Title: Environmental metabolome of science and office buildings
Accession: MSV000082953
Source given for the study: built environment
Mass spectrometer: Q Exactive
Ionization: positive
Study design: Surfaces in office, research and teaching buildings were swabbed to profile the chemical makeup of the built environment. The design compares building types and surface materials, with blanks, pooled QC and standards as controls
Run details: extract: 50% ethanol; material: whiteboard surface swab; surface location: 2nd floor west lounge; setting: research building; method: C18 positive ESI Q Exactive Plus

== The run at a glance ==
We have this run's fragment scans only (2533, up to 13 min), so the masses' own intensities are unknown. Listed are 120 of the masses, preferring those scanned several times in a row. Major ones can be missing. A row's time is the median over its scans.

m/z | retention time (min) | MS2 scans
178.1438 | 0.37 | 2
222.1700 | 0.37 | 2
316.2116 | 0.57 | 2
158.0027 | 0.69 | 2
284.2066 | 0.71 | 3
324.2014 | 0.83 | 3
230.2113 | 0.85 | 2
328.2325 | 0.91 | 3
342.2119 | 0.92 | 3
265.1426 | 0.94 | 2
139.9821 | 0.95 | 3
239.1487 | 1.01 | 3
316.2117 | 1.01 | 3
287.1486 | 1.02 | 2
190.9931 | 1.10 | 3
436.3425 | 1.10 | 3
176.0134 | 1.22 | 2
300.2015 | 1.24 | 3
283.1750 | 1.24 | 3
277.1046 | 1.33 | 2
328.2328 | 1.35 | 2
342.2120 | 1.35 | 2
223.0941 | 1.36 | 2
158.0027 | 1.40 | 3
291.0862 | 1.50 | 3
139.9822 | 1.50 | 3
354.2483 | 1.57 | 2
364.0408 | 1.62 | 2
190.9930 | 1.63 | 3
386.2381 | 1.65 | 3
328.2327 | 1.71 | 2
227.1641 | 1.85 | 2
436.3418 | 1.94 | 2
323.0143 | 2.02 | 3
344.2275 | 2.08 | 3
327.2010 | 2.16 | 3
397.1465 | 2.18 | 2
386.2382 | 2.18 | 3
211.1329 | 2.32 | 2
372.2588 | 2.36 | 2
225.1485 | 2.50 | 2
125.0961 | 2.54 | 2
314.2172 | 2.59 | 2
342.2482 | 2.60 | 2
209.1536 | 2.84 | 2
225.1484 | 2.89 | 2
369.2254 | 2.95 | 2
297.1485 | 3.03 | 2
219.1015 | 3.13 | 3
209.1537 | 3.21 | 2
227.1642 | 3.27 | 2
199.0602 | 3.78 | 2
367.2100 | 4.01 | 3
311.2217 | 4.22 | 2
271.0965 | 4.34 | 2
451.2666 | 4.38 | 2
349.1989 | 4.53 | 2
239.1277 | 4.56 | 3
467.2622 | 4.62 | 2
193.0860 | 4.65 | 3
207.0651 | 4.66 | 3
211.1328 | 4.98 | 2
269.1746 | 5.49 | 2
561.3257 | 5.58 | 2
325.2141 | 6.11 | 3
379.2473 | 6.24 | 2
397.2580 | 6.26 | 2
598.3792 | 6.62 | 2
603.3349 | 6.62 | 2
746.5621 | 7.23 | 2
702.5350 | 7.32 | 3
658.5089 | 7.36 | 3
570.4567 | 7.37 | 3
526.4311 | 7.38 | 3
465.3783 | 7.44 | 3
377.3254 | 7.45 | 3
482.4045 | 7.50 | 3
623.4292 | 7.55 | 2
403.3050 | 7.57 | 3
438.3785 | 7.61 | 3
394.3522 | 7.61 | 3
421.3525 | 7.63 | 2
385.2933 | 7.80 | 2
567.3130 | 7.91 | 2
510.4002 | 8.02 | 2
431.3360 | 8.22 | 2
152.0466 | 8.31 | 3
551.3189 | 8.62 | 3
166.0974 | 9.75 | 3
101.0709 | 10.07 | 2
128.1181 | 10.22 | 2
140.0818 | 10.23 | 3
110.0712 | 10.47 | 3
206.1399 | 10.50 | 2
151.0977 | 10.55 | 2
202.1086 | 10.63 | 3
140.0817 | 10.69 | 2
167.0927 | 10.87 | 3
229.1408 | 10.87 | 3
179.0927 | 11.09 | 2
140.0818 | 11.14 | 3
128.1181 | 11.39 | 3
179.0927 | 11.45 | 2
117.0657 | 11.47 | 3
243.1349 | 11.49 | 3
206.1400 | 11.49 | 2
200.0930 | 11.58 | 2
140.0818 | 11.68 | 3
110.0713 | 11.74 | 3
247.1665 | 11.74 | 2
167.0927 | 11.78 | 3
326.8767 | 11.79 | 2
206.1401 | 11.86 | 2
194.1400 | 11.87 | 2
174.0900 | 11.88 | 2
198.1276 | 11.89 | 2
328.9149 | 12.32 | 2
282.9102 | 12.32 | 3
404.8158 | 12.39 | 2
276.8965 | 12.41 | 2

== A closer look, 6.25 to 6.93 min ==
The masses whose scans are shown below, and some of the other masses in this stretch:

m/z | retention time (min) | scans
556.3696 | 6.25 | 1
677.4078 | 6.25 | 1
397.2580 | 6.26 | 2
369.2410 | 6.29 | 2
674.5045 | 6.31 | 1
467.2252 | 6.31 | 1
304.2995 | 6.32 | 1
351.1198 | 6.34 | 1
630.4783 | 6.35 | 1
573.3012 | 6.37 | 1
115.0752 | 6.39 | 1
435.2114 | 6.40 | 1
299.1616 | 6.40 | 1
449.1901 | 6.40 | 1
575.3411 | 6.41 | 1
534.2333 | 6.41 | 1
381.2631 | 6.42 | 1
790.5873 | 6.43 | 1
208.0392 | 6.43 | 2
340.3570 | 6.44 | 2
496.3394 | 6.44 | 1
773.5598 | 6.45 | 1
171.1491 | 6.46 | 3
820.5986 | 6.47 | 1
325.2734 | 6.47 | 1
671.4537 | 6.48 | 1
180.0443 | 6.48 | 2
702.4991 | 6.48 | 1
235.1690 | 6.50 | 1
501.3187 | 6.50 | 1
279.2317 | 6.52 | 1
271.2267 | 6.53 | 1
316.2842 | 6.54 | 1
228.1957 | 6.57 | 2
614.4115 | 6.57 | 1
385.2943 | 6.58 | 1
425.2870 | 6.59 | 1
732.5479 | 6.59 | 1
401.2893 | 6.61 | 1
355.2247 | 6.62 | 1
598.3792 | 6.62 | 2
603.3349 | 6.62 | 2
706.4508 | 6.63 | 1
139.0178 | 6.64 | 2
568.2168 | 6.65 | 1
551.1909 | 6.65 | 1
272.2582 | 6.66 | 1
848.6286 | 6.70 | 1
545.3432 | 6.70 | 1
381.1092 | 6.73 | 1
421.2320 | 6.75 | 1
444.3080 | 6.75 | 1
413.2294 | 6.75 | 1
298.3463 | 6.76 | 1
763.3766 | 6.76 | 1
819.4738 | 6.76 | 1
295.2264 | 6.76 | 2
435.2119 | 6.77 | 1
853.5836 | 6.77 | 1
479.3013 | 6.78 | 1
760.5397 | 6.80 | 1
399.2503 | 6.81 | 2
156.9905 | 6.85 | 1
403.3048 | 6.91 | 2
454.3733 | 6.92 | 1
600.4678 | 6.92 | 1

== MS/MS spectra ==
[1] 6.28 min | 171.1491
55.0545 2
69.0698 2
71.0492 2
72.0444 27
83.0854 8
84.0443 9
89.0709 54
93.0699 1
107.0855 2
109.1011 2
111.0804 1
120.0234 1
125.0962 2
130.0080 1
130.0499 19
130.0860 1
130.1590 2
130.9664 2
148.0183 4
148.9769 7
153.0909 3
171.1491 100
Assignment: C9H19N2O+; most likely C9H18N2O as [M+H]+. No structure assigned.
Ranked candidates for C9H18N2O [M+H]+: 0.14 3-Cyclohexyl-1,1-dimethylurea, CN(C)C(=O)NC1CCCCC1 | 0.86 something else
Peak formulas, by exact mass: 171.1491 = C9H19N2O+ precursor | 89.0709 = C3H9N2O+ | 84.0443 = C4H6NO+ | 83.0854 = C6H11+ | 72.0444 = C3H6NO+ | 55.0545 = C4H7+

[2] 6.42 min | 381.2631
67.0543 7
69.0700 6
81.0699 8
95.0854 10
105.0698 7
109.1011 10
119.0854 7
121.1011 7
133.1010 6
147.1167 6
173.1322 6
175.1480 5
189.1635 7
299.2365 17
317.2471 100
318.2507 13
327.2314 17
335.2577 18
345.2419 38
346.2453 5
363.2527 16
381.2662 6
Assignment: Composition C22H37O5+; not identified further.
Peak formulas, by exact mass: 381.2662 = C22H37O5+ precursor | 363.2527 = C22H35O4+ | 345.2419 = C22H33O3+ | 335.2577 = C21H35O3+ | 327.2314 = C22H31O2+ | 317.2471 = C21H33O2+ | 299.2365 = C21H31O+ | 189.1635 = C14H21+ | 175.1480 = C13H19+ | 173.1322 = C13H17+ | 147.1167 = C11H15+ | 133.1010 = C10H13+ | 121.1011 = C9H13+ | 119.0854 = C9H11+ | 109.1011 = C8H13+ | 105.0698 = C8H9+ | 95.0854 = C7H11+ | 81.0699 = C6H9+ | 69.0700 = C5H9+ | 67.0543 = C5H7+

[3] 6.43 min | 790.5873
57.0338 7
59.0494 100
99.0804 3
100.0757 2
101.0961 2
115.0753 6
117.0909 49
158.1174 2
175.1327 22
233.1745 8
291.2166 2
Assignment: [M+NH4]+ of C39H80O14, probably CC(O)COC(C)COC(C)COC(C)COC(C)COC(C)COC(C)COC(C)COC(C)COC(C)COC(C)COC(C)COC(C)CO. Likely class: Organooxygen compounds.
Ranked candidates for C39H80O14 [M+NH4]+: 0.77 CC(O)COC(C)COC(C)COC(C)COC(C)COC(C)COC(C)COC(C)COC(C)COC(C)COC(C)COC(C)COC(C)CO | 0.23 something else
Peak formulas, by exact mass: 233.1745 = C12H25O4+ | 175.1327 = C9H19O3+ | 117.0909 = C6H13O2+ | 115.0753 = C6H11O2+ | 59.0494 = C3H7O+ | 57.0338 = C3H5O+

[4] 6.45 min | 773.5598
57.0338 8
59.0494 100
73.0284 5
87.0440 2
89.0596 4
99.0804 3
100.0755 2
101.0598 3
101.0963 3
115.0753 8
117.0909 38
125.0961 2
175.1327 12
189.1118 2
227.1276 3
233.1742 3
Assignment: Appears at about the same time as scan 3, and the two masses fit one molecule, C39H80O14, as [M+NH4]+ there and [M+H]+ here. So this ion is probably C39H81O14+.
Peak formulas, by exact mass: 175.1327 = C9H19O3+ | 117.0909 = C6H13O2+ | 115.0753 = C6H11O2+ | 89.0596 = C4H9O2+ | 73.0284 = C3H5O2+ | 59.0494 = C3H7O+ | 57.0338 = C3H5O+

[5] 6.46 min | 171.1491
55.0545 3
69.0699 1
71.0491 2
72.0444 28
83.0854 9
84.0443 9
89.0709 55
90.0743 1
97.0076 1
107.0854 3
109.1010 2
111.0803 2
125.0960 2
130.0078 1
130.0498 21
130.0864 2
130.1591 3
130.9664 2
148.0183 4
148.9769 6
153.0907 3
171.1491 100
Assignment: C9H19N2O+; most likely C9H18N2O as [M+H]+. No structure assigned.
Ranked candidates for C9H18N2O [M+H]+: 0.14 3-Cyclohexyl-1,1-dimethylurea, CN(C)C(=O)NC1CCCCC1 | 0.86 something else
Peak formulas, by exact mass: 171.1491 = C9H19N2O+ precursor | 107.0854 = C8H11+ | 89.0709 = C3H9N2O+ | 84.0443 = C4H6NO+ | 83.0854 = C6H11+ | 72.0444 = C3H6NO+ | 55.0545 = C4H7+

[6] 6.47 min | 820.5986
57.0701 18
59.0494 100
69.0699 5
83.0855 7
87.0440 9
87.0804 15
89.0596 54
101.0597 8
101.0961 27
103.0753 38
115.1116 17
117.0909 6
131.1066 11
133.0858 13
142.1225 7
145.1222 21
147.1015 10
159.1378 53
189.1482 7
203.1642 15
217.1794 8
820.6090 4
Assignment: Best ion formula, uncertain: C40H86NO15+.
Peak formulas, by exact mass: 217.1794 = C12H25O3+ | 203.1642 = C11H23O3+ | 189.1482 = C10H21O3+ | 159.1378 = C9H19O2+ | 147.1015 = C7H15O3+ | 145.1222 = C8H17O2+ | 133.0858 = C6H13O3+ | 131.1066 = C7H15O2+ | 117.0909 = C6H13O2+ | 115.1116 = C7H15O+ | 103.0753 = C5H11O2+ | 101.0961 = C6H13O+ | 101.0597 = C5H9O2+ | 89.0596 = C4H9O2+ | 87.0804 = C5H11O+ | 87.0440 = C4H7O2+ | 83.0855 = C6H11+ | 69.0699 = C5H9+ | 59.0494 = C3H7O+ | 57.0701 = C4H9+

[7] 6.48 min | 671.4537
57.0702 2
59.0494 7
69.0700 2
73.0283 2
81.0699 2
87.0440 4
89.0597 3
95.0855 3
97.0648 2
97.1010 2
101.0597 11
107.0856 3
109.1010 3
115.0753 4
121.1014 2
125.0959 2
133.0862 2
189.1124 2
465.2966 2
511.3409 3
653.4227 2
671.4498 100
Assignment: Small ions: 133.0862 C6H13O3+, 125.0959 C8H13O+, 121.1014 C9H13+, 115.0753 C6H11O2+, 109.1010 C8H13+, 107.0856 C8H11+, 101.0597 C5H9O2+, 97.1010 C7H13+, 97.0648 C6H9O+, 95.0855 C7H11+, 89.0597 C4H9O2+, 87.0440 C4H7O2+, 81.0699 C6H9+, 73.0283 C3H5O2+, 69.0700 C5H9+, 59.0494 C3H7O+, 57.0702 C4H9+. Possible markers: 89.0597 (polyethylene glycol unit). Candidate ion formulas, none certain: C40H63O8+, score 0.14.

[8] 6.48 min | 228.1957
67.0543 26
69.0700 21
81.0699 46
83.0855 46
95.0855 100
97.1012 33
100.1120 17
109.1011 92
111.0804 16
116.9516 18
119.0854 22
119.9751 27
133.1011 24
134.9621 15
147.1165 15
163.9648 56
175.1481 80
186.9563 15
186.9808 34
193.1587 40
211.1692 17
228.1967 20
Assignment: Composition C13H26NO2+; not identified further.
Peak formulas, by exact mass: 228.1967 = C13H26NO2+ precursor | 211.1692 = C13H23O2+ | 193.1587 = C13H21O+ | 175.1481 = C13H19+ | 147.1165 = C11H15+ | 133.1011 = C10H13+ | 119.0854 = C9H11+ | 111.0804 = C7H11O+ | 109.1011 = C8H13+ | 100.1120 = C6H14N+ | 97.1012 = C7H13+ | 95.0855 = C7H11+ | 83.0855 = C6H11+ | 81.0699 = C6H9+ | 69.0700 = C5H9+ | 67.0543 = C5H7+

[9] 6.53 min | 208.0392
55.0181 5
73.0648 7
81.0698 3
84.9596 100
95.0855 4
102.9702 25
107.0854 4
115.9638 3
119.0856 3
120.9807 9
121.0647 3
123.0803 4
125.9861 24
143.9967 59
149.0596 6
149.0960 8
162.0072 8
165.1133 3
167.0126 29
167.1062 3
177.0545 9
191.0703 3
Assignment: Likely calcium adduct ion: CaC7H10N3O2+. A better scan would help confirm this.

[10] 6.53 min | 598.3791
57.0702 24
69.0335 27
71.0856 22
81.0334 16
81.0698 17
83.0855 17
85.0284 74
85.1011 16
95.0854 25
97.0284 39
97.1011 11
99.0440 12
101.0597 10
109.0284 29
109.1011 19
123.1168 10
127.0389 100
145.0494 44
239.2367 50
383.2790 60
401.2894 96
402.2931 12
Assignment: C28H56NO12+; most likely C28H52O12 as [M+NH4]+. No structure assigned.
Peak formulas, by exact mass: 401.2894 = C22H41O6+ | 239.2367 = C16H31O+ | 145.0494 = C6H9O4+ | 127.0389 = C6H7O3+ | 123.1168 = C9H15+ | 109.1011 = C8H13+ | 109.0284 = C6H5O2+ | 101.0597 = C5H9O2+ | 99.0440 = C5H7O2+ | 97.1011 = C7H13+ | 97.0284 = C5H5O2+ | 95.0854 = C7H11+ | 85.1011 = C6H13+ | 85.0284 = C4H5O2+ | 83.0855 = C6H11+ | 81.0698 = C6H9+ | 81.0334 = C5H5O+ | 71.0856 = C5H11+ | 69.0335 = C4H5O+ | 57.0702 = C4H9+

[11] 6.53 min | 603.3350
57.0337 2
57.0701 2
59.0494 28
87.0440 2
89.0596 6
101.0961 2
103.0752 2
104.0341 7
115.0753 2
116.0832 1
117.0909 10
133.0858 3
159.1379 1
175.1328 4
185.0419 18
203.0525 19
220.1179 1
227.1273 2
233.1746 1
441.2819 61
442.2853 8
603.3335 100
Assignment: Elutes with scan 10, and together they fit one molecule, C28H52O12, as [M+NH4]+ there and [M+Na]+ here. The ion is then C28H52NaO12+.
Peak formulas, by exact mass: 603.3335 = C28H52NaO12+ precursor | 441.2819 = C22H42NaO7+ | 203.0525 = C6H12NaO6+ | 185.0419 = C6H10NaO5+ | 175.1328 = C9H19O3+ | 133.0858 = C6H13O3+ | 117.0909 = C6H13O2+ | 89.0596 = C4H9O2+ | 59.0494 = C3H7O+

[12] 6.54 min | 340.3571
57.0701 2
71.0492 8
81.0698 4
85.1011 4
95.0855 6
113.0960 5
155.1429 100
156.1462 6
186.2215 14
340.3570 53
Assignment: Composition C22H46NO+; not identified further.
Peak formulas, by exact mass: 340.3570 = C22H46NO+ precursor | 186.2215 = C12H28N+ | 155.1429 = C10H19O+ | 113.0960 = C7H13O+ | 95.0855 = C7H11+ | 85.1011 = C6H13+ | 81.0698 = C6H9+ | 71.0492 = C4H7O+

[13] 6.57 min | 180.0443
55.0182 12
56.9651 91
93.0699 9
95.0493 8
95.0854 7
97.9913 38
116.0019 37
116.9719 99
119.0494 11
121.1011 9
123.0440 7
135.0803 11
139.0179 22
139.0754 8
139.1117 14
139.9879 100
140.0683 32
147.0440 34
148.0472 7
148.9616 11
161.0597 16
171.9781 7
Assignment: Small ions: 55.0182 C3H3O+.

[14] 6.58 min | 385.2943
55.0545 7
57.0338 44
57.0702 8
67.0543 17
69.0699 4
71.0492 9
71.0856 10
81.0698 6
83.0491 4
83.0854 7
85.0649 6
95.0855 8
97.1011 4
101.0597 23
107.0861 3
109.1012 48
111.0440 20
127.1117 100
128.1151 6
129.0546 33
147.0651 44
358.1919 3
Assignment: C22H41O5+; most likely C22H40O5 as [M+H]+. No structure assigned.
Peak formulas, by exact mass: 147.0651 = C6H11O4+ | 129.0546 = C6H9O3+ | 127.1117 = C8H15O+ | 111.0440 = C6H7O2+ | 109.1012 = C8H13+ | 101.0597 = C5H9O2+ | 95.0855 = C7H11+ | 85.0649 = C5H9O+ | 83.0854 = C6H11+ | 83.0491 = C5H7O+ | 81.0698 = C6H9+ | 71.0856 = C5H11+ | 71.0492 = C4H7O+ | 69.0699 = C5H9+ | 67.0543 = C5H7+ | 57.0702 = C4H9+ | 57.0338 = C3H5O+ | 55.0545 = C4H7+

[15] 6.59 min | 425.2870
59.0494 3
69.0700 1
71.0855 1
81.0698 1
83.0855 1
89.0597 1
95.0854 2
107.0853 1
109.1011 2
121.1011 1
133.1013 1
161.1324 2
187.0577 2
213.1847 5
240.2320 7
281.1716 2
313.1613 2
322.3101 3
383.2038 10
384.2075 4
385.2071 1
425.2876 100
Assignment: Best ion formula, uncertain: C22H42NaO6+.

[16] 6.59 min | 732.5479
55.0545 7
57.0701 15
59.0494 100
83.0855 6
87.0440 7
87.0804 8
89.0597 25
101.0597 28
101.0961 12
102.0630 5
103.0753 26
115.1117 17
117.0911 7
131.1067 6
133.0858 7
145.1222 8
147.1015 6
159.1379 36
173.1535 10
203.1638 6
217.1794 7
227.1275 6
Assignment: C36H78NO13+; most likely C36H74O13 as [M+NH4]+. No structure assigned. Likely class: Organooxygen compounds.
Peak formulas, by exact mass: 227.1275 = C12H19O4+ | 217.1794 = C12H25O3+ | 203.1638 = C11H23O3+ | 173.1535 = C10H21O2+ | 159.1379 = C9H19O2+ | 147.1015 = C7H15O3+ | 145.1222 = C8H17O2+ | 133.0858 = C6H13O3+ | 131.1067 = C7H15O2+ | 117.0911 = C6H13O2+ | 115.1117 = C7H15O+ | 103.0753 = C5H11O2+ | 101.0961 = C6H13O+ | 101.0597 = C5H9O2+ | 89.0597 = C4H9O2+ | 87.0804 = C5H11O+ | 87.0440 = C4H7O2+ | 83.0855 = C6H11+ | 59.0494 = C3H7O+ | 57.0701 = C4H9+ | 55.0545 = C4H7+

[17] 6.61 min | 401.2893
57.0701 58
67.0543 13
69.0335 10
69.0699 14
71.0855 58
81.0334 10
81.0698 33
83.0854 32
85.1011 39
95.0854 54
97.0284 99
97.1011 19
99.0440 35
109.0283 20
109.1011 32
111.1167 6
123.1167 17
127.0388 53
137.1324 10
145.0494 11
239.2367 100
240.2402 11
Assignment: Composition C22H41O6+; not identified further.
Peak formulas, by exact mass: 239.2367 = C16H31O+ | 145.0494 = C6H9O4+ | 137.1324 = C10H17+ | 127.0388 = C6H7O3+ | 123.1167 = C9H15+ | 111.1167 = C8H15+ | 109.1011 = C8H13+ | 109.0283 = C6H5O2+ | 99.0440 = C5H7O2+ | 97.1011 = C7H13+ | 97.0284 = C5H5O2+ | 95.0854 = C7H11+ | 85.1011 = C6H13+ | 83.0854 = C6H11+ | 81.0698 = C6H9+ | 81.0334 = C5H5O+ | 71.0855 = C5H11+ | 69.0699 = C5H9+ | 69.0335 = C4H5O+ | 67.0543 = C5H7+ | 57.0701 = C4H9+

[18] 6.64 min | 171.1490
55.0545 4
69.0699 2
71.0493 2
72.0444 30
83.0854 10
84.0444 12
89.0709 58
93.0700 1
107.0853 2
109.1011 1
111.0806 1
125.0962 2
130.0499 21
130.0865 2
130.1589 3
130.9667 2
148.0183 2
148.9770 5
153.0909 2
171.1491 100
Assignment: C9H19N2O+; most likely C9H18N2O as [M+H]+. No structure assigned.
Ranked candidates for C9H18N2O [M+H]+: 0.14 3-Cyclohexyl-1,1-dimethylurea, CN(C)C(=O)NC1CCCCC1 | 0.86 something else
Peak formulas, by exact mass: 171.1491 = C9H19N2O+ precursor | 89.0709 = C3H9N2O+ | 84.0444 = C4H6NO+ | 83.0854 = C6H11+ | 72.0444 = C3H6NO+ | 55.0545 = C4H7+

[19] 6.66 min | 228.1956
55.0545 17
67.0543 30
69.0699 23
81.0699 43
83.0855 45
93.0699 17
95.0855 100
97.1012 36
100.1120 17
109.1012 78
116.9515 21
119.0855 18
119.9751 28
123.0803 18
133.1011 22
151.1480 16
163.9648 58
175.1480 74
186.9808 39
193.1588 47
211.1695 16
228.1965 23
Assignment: Composition C13H26NO2+; not identified further.
Peak formulas, by exact mass: 228.1965 = C13H26NO2+ precursor | 211.1695 = C13H23O2+ | 193.1588 = C13H21O+ | 175.1480 = C13H19+ | 151.1480 = C11H19+ | 133.1011 = C10H13+ | 123.0803 = C8H11O+ | 119.0855 = C9H11+ | 109.1012 = C8H13+ | 100.1120 = C6H14N+ | 97.1012 = C7H13+ | 95.0855 = C7H11+ | 93.0699 = C7H9+ | 83.0855 = C6H11+ | 81.0699 = C6H9+ | 69.0699 = C5H9+ | 67.0543 = C5H7+ | 55.0545 = C4H7+

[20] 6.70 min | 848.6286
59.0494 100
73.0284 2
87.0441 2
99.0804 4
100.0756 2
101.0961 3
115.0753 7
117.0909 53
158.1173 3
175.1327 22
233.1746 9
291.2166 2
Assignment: [M+NH4]+ of C42H86O15, probably CC(O)COC(C)COC(C)COC(C)COC(C)COC(C)COC(C)COC(C)COC(C)COC(C)COC(C)COC(C)COC(C)COC(C)CO. Likely class: Organooxygen compounds.
Ranked candidates for C42H86O15 [M+NH4]+: 0.79 CC(O)COC(C)COC(C)COC(C)COC(C)COC(C)COC(C)COC(C)COC(C)COC(C)COC(C)COC(C)COC(C)COC(C)CO | 0.21 something else
Peak formulas, by exact mass: 233.1746 = C12H25O4+ | 175.1327 = C9H19O3+ | 117.0909 = C6H13O2+ | 115.0753 = C6H11O2+ | 59.0494 = C3H7O+

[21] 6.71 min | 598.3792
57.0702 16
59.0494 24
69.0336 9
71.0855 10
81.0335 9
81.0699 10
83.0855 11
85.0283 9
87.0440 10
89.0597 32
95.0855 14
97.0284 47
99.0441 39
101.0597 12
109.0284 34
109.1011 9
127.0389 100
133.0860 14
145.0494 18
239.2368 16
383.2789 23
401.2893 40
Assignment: C28H56NO12+; most likely C28H52O12 as [M+NH4]+. No structure assigned.
Peak formulas, by exact mass: 401.2893 = C22H41O6+ | 239.2368 = C16H31O+ | 145.0494 = C6H9O4+ | 133.0860 = C6H13O3+ | 127.0389 = C6H7O3+ | 109.1011 = C8H13+ | 109.0284 = C6H5O2+ | 101.0597 = C5H9O2+ | 99.0441 = C5H7O2+ | 97.0284 = C5H5O2+ | 95.0855 = C7H11+ | 89.0597 = C4H9O2+ | 87.0440 = C4H7O2+ | 85.0283 = C4H5O2+ | 83.0855 = C6H11+ | 81.0699 = C6H9+ | 81.0335 = C5H5O+ | 71.0855 = C5H11+ | 69.0336 = C4H5O+ | 59.0494 = C3H7O+ | 57.0702 = C4H9+

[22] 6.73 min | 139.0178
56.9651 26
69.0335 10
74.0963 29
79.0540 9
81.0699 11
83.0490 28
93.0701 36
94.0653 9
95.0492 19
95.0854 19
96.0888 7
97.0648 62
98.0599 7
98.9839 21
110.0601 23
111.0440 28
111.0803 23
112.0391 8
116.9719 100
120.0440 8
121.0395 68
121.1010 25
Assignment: Unassigned.

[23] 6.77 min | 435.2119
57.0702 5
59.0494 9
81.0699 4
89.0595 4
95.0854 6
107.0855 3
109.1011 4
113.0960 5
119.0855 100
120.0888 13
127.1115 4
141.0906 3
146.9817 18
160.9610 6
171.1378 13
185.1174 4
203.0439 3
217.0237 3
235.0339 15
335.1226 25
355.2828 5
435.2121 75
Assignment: C18H37NaO8P+; most likely C18H37O8P as [M+Na]+. No structure assigned. A better scan would help confirm this.
Ranked candidates for C18H37O8P [M+Na]+: 0.08 bis(2-butoxyethyl) 2-(4-oxobutoxy)ethyl phosphate, CCCCOCCOP(=O)(OCCOCCCC)OCCOCCCC=O | 0.06 CCCCOCCOP(=O)(OCCOCCCC)OCCOC(=O)CCC (in silico) | 0.86 something else
Peak formulas, by exact mass: 435.2121 = C18H37NaO8P+ precursor | 335.1226 = C12H25NaO7P+ | 235.0339 = C6H13NaO6P+ | 171.1378 = C10H19O2+ | 160.9610 = C2H3NaO5P+ | 146.9817 = C2H5NaO4P+ | 127.1115 = C8H15O+ | 119.0855 = C9H11+ | 113.0960 = C7H13O+ | 95.0854 = C7H11+ | 89.0595 = C4H9O2+ | 59.0494 = C3H7O+ | 57.0702 = C4H9+

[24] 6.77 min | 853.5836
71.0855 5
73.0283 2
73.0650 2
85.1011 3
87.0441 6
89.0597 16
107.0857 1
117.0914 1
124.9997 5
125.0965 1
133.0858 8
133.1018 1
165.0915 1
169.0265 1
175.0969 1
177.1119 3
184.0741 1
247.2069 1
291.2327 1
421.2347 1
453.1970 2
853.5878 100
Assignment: Elutes with scan 20, and the two masses fit one molecule, C42H86O15, as [M+NH4]+ there and [M+Na]+ here. [M+Na]+ of C42H86O15; best candidate, uncertain: CC(O)COC(C)COC(C)COC(C)COC(C)COC(C)COC(C)COC(C)COC(C)COC(C)COC(C)COC(C)COC(C)COC(C)CO. Likely class: Organooxygen compounds. Another ion of the same compound would help confirm this.
Peak formulas, by exact mass: 853.5878 = C42H86NaO15+ precursor | 453.1970 = C19H33O12+ | 291.2327 = C19H31O2+ | 177.1119 = C8H17O4+ | 175.0969 = C8H15O4+ | 165.0915 = C10H13O2+ | 133.1018 = C10H13+ | 133.0858 = C6H13O3+ | 125.0965 = C8H13O+ | 117.0914 = C6H13O2+ | 107.0857 = C8H11+ | 89.0597 = C4H9O2+ | 87.0441 = C4H7O2+ | 85.1011 = C6H13+ | 73.0650 = C4H9O+ | 73.0283 = C3H5O2+ | 71.0855 = C5H11+

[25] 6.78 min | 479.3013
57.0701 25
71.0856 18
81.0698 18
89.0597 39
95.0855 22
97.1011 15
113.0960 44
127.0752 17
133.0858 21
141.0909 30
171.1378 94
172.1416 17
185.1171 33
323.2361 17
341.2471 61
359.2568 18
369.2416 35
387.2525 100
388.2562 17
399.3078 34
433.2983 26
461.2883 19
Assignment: Candidate ion formulas, none certain: C27H43O7+, score 0.69. If C27H43O7+: peaks explained: 461.2883 C27H41O6+, 387.2525 C24H35O4+, 369.2416 C24H33O3+, 359.2568 C23H35O3+, 341.2471 C23H33O2+, 185.1171 C10H17O3+, 171.1378 C10H19O2+, 141.0909 C8H13O2+, 127.0752 C7H11O2+, 113.0960 C7H13O+, 97.1011 C7H13+, 95.0855 C7H11+, 81.0698 C6H9+, 71.0856 C5H11+, 57.0701 C4H9+.

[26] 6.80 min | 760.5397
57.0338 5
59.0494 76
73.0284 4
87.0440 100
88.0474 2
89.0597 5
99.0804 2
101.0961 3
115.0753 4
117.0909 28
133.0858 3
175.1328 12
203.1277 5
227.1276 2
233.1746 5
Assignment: Small ions: 117.0909 C6H13O2+, 87.0440 C4H7O2+, 59.0494 C3H7O+, 57.0338 C3H5O+.

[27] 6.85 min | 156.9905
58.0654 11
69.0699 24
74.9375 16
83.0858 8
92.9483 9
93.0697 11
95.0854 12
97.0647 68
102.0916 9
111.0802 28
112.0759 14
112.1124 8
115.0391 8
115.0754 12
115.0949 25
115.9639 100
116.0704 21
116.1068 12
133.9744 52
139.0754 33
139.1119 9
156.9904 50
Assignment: No confident match or formula.

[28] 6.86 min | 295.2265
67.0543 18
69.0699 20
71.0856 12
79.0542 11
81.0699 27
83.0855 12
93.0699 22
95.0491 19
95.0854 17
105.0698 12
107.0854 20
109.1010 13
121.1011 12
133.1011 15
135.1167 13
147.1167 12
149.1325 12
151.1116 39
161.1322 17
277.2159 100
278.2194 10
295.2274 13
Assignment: C18H31O3+; most likely C18H30O3 as [M+H]+. No structure assigned. Likely class: Fatty Acyls.
Peak formulas, by exact mass: 295.2274 = C18H31O3+ precursor | 277.2159 = C18H29O2+ | 161.1322 = C12H17+ | 151.1116 = C10H15O+ | 149.1325 = C11H17+ | 147.1167 = C11H15+ | 135.1167 = C10H15+ | 133.1011 = C10H13+ | 121.1011 = C9H13+ | 109.1010 = C8H13+ | 107.0854 = C8H11+ | 105.0698 = C8H9+ | 95.0854 = C7H11+ | 95.0491 = C6H7O+ | 93.0699 = C7H9+ | 83.0855 = C6H11+ | 81.0699 = C6H9+ | 79.0542 = C6H7+ | 71.0856 = C5H11+ | 69.0699 = C5H9+ | 67.0543 = C5H7+

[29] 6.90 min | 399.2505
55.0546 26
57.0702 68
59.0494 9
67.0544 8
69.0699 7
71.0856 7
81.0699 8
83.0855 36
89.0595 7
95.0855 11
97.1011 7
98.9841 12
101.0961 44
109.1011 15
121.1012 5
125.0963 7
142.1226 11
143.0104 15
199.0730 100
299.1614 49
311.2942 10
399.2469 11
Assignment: [M+H]+ of C18H39O7P, probably Tri(butoxyethyl)phosphate, CCCCOCCOP(=O)(OCCOCCCC)OCCOCCCC. Likely class: Organic phosphoric acids and derivatives.
Ranked candidates for C18H39O7P [M+H]+: 0.77 Tri(butoxyethyl)phosphate, CCCCOCCOP(=O)(OCCOCCCC)OCCOCCCC | 0.23 something else
Peak formulas, by exact mass: 399.2469 = C18H40O7P+ precursor | 299.1614 = C12H28O6P+ | 199.0730 = C6H16O5P+ | 143.0104 = C2H8O5P+ | 125.0963 = C8H13O+ | 121.1012 = C9H13+ | 109.1011 = C8H13+ | 101.0961 = C6H13O+ | 98.9841 = H4O4P+ | 97.1011 = C7H13+ | 95.0855 = C7H11+ | 89.0595 = C4H9O2+ | 83.0855 = C6H11+ | 81.0699 = C6H9+ | 71.0856 = C5H11+ | 69.0699 = C5H9+ | 67.0544 = C5H7+ | 59.0494 = C3H7O+ | 57.0702 = C4H9+ | 55.0546 = C4H7+

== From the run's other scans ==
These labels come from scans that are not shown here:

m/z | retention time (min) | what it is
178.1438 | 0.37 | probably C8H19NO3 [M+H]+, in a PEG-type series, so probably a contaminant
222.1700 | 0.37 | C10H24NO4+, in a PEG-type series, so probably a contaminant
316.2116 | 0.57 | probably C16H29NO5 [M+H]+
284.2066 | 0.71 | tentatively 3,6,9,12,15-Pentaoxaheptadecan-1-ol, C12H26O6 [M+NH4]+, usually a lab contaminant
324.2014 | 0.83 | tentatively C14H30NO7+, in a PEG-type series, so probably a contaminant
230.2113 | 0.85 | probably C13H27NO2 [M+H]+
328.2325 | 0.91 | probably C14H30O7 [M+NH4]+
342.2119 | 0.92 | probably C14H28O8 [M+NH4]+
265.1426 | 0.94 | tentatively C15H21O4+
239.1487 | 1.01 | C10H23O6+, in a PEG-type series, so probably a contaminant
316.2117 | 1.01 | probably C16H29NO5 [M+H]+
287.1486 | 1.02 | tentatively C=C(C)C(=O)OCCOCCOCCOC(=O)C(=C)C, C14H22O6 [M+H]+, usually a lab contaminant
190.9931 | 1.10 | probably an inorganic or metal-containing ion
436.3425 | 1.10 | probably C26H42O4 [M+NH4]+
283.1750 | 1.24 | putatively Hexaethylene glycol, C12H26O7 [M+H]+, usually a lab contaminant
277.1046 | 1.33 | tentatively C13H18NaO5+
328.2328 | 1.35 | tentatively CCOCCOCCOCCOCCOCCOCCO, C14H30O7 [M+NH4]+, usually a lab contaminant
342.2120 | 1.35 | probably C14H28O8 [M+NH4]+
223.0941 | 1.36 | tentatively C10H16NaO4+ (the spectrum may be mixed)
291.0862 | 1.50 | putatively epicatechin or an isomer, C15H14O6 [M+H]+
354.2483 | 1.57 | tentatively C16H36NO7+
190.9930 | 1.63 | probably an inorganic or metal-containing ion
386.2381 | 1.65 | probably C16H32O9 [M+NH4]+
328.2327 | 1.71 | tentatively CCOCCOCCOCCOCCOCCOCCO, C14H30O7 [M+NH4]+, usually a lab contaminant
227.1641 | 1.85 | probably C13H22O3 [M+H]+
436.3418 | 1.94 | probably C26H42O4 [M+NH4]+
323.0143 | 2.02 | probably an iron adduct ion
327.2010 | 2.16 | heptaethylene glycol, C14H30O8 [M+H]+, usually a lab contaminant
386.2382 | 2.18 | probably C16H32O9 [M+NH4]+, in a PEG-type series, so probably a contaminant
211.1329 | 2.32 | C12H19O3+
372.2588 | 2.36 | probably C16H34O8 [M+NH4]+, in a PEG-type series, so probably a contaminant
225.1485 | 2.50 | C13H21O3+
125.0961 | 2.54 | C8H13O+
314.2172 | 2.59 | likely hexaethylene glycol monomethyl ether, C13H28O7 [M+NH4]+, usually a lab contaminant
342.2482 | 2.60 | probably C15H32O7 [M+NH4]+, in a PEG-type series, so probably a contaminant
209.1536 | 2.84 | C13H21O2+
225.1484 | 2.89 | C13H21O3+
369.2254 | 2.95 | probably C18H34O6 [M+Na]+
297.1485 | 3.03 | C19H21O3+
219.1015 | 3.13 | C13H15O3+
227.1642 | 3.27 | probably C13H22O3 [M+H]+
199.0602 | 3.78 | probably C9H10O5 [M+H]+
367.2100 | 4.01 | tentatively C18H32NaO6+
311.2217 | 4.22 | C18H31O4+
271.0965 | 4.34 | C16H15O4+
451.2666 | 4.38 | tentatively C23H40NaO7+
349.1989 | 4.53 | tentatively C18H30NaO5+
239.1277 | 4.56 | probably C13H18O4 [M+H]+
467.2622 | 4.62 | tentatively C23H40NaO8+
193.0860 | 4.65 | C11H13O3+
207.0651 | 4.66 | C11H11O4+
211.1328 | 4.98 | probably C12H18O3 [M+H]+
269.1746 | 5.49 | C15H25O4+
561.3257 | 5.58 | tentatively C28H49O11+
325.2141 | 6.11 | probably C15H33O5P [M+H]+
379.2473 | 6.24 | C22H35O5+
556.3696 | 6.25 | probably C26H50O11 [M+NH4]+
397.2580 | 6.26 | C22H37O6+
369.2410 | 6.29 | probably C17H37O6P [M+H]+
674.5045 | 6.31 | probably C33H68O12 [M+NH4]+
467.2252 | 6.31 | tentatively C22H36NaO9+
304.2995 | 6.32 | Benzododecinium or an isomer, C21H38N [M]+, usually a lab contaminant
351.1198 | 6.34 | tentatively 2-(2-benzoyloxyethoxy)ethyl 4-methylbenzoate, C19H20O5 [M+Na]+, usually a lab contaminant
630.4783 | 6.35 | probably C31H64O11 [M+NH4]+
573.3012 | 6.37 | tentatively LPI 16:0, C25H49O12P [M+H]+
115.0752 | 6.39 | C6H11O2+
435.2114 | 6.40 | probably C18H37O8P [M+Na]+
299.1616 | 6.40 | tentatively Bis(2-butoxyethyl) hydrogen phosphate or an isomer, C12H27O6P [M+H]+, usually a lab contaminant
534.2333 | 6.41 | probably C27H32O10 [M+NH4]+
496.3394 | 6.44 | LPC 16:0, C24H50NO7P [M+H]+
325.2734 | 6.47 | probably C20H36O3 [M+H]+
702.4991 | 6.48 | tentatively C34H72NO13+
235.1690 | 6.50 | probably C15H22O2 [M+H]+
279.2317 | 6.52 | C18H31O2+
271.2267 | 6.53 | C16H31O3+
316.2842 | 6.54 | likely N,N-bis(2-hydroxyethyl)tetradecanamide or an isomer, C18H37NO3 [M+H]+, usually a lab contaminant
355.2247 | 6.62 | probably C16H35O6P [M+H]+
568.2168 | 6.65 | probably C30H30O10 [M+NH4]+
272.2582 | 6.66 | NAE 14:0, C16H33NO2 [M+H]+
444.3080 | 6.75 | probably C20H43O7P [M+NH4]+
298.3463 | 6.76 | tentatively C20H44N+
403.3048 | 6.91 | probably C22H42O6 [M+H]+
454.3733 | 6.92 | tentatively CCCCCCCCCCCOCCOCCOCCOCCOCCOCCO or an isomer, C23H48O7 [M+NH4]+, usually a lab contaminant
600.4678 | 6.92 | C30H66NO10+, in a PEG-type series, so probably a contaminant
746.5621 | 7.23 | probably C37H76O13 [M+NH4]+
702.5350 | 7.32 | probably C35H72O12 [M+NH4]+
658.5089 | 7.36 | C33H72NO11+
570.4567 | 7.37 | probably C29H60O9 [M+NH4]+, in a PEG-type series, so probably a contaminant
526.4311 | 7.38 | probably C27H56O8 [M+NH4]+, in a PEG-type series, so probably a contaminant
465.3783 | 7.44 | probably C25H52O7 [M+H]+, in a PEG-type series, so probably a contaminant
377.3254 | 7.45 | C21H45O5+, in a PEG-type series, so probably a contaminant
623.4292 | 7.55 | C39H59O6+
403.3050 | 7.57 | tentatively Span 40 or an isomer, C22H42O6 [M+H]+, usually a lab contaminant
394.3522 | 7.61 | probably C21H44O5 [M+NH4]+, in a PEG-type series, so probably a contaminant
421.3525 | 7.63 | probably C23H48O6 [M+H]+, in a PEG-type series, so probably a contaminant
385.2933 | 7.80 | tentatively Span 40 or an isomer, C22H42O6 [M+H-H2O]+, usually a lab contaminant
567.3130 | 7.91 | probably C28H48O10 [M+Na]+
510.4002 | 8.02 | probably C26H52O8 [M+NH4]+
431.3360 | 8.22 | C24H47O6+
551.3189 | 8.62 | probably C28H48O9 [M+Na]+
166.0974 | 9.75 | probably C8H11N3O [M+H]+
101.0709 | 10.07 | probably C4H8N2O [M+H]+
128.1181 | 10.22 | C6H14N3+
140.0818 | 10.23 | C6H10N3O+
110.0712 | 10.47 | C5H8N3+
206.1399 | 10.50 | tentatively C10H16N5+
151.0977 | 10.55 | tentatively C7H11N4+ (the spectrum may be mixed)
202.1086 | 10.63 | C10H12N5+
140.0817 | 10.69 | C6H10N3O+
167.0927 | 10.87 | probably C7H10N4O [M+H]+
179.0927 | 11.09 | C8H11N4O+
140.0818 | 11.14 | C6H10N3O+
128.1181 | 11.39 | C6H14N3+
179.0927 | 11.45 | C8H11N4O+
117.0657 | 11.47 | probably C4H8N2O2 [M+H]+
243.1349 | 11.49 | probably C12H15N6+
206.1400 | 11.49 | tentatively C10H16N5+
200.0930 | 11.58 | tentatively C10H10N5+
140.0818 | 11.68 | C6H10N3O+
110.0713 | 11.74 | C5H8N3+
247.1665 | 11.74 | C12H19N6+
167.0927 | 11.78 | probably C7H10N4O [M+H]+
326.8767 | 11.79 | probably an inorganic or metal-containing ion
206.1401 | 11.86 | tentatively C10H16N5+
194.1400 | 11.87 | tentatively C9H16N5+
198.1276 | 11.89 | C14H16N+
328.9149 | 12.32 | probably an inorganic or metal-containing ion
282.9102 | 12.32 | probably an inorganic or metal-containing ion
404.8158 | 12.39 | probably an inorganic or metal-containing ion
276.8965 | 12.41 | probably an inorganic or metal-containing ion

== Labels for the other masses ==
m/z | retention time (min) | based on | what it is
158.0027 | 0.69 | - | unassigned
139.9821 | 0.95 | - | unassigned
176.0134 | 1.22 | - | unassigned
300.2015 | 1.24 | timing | probably [M+NH4]+ of the molecule that gives 283.1750 (putatively Hexaethylene glycol), usually a lab contaminant
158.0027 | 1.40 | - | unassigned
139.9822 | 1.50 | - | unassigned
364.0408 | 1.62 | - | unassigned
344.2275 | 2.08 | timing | probably [M+NH4]+ of the molecule that gives 327.2010 (heptaethylene glycol), usually a lab contaminant
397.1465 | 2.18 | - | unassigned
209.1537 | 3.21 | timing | probably [M+H-H2O]+ of the molecule that gives 227.1642 (C13H22O3)
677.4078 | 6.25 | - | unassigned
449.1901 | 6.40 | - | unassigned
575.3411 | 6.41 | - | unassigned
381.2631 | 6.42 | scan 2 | C22H37O5+
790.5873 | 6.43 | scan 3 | likely CC(O)COC(C)COC(C)COC(C)COC(C)COC(C)COC(C)COC(C)COC(C)COC(C)COC(C)COC(C)COC(C)CO, C39H80O14 [M+NH4]+, usually a lab contaminant
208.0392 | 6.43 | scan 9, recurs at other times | probably a calcium adduct ion (perhaps background, or a peak's tail)
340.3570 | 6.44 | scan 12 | C22H46NO+
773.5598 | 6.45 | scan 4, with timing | probably [M+H]+ of the molecule that gives 790.5873 (C39H80O14), usually a lab contaminant
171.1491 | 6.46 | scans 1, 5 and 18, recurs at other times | probably C9H18N2O [M+H]+ (perhaps background, or a peak's tail)
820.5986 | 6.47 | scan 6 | tentatively C40H86NO15+
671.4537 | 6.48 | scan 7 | unassigned
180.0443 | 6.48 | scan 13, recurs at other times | unassigned (perhaps background, or a peak's tail)
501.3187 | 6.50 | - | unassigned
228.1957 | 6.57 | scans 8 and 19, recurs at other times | C13H26NO2+ (perhaps background, or a peak's tail)
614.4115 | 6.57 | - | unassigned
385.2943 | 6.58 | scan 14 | probably C22H40O5 [M+H]+
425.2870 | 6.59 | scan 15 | tentatively C22H42NaO6+
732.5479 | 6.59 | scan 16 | probably C36H74O13 [M+NH4]+
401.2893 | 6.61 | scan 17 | C22H41O6+
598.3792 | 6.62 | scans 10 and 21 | probably C28H52O12 [M+NH4]+
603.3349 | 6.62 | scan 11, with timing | probably [M+Na]+ of the molecule that gives 598.3792 (C28H52O12)
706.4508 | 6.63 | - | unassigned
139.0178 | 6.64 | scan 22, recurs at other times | unassigned (perhaps background, or a peak's tail)
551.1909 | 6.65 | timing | probably [M+H]+ of the molecule that gives 568.2168 (C30H30O10)
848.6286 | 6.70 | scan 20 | likely CC(O)COC(C)COC(C)COC(C)COC(C)COC(C)COC(C)COC(C)COC(C)COC(C)COC(C)COC(C)COC(C)COC(C)CO, C42H86O15 [M+NH4]+, usually a lab contaminant
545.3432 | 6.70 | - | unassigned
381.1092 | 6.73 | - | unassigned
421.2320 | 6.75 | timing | probably [M+Na]+ of the molecule that gives 399.2503 (likely Tri(butoxyethyl)phosphate), usually a lab contaminant
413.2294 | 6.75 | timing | probably [M+H]+ of the molecule that gives 435.2119 (C18H37O8P)
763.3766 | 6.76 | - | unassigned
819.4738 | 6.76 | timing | probably [2M+Na]+ of the molecule that gives 399.2503 (likely Tri(butoxyethyl)phosphate), usually a lab contaminant
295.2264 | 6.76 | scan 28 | probably C18H30O3 [M+H]+
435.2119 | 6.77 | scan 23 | probably C18H37O8P [M+Na]+
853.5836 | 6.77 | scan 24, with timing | probably [M+Na]+ of the molecule that gives 848.6286 (C42H86O15), usually a lab contaminant
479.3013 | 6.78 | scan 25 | unassigned
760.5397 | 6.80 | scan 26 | unassigned
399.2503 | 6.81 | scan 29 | likely Tri(butoxyethyl)phosphate, C18H39O7P [M+H]+, usually a lab contaminant
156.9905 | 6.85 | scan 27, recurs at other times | unassigned (perhaps background, or a peak's tail)
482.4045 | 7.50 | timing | probably [M+NH4]+ of the molecule that gives 465.3783 (C25H52O7), in a PEG-type series, so probably a contaminant
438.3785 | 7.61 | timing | probably [M+NH4]+ of the molecule that gives 421.3525 (C23H48O6), in a PEG-type series, so probably a contaminant
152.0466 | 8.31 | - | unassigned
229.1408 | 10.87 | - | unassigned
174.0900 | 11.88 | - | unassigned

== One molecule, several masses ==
- At 1.24 min, 2 masses probably come from one molecule, putatively Hexaethylene glycol (C12H26O7), usually a lab contaminant: 283.1750 [M+H]+ and 300.2015 [M+NH4]+.
- At 2.16 min, 2 masses probably come from one molecule, heptaethylene glycol (C14H30O8), usually a lab contaminant: 327.2010 [M+H]+ and 344.2275 [M+NH4]+.
- At 3.27 min, 2 masses probably come from one molecule, C13H22O3: 227.1642 [M+H]+ and 209.1537 [M+H-H2O]+.
- At 6.43 min, 2 masses probably come from one molecule, likely CC(O)COC(C)COC(C)COC(C)COC(C)COC(C)COC(C)COC(C)COC(C)COC(C)COC(C)COC(C)COC(C)CO (C39H80O14), usually a lab contaminant: 790.5873 [M+NH4]+ and 773.5598 [M+H]+.
- At 6.62 min, 2 masses probably come from one molecule, C28H52O12: 598.3792 [M+NH4]+ and 603.3349 [M+Na]+.
- At 6.65 min, 2 masses probably come from one molecule, C30H30O10: 568.2168 [M+NH4]+ and 551.1909 [M+H]+.
- At 6.70 min, 2 masses probably come from one molecule, likely CC(O)COC(C)COC(C)COC(C)COC(C)COC(C)COC(C)COC(C)COC(C)COC(C)COC(C)COC(C)COC(C)COC(C)CO (C42H86O15), usually a lab contaminant: 848.6286 [M+NH4]+ and 853.5836 [M+Na]+.
- At 6.77 min, 2 masses probably come from one molecule, C18H37O8P: 435.2119 [M+Na]+ and 413.2294 [M+H]+.
- At 6.81 min, 3 masses probably come from one molecule, likely Tri(butoxyethyl)phosphate (C18H39O7P), usually a lab contaminant: 399.2503 [M+H]+, 421.2320 [M+Na]+ and 819.4738 [2M+Na]+.
- At 7.44 min, 2 masses probably come from one molecule, C25H52O7, in a PEG-type series, so probably a contaminant: 465.3783 [M+H]+ and 482.4045 [M+NH4]+.
- At 7.63 min, 2 masses probably come from one molecule, C23H48O6, in a PEG-type series, so probably a contaminant: 421.3525 [M+H]+ and 438.3785 [M+NH4]+.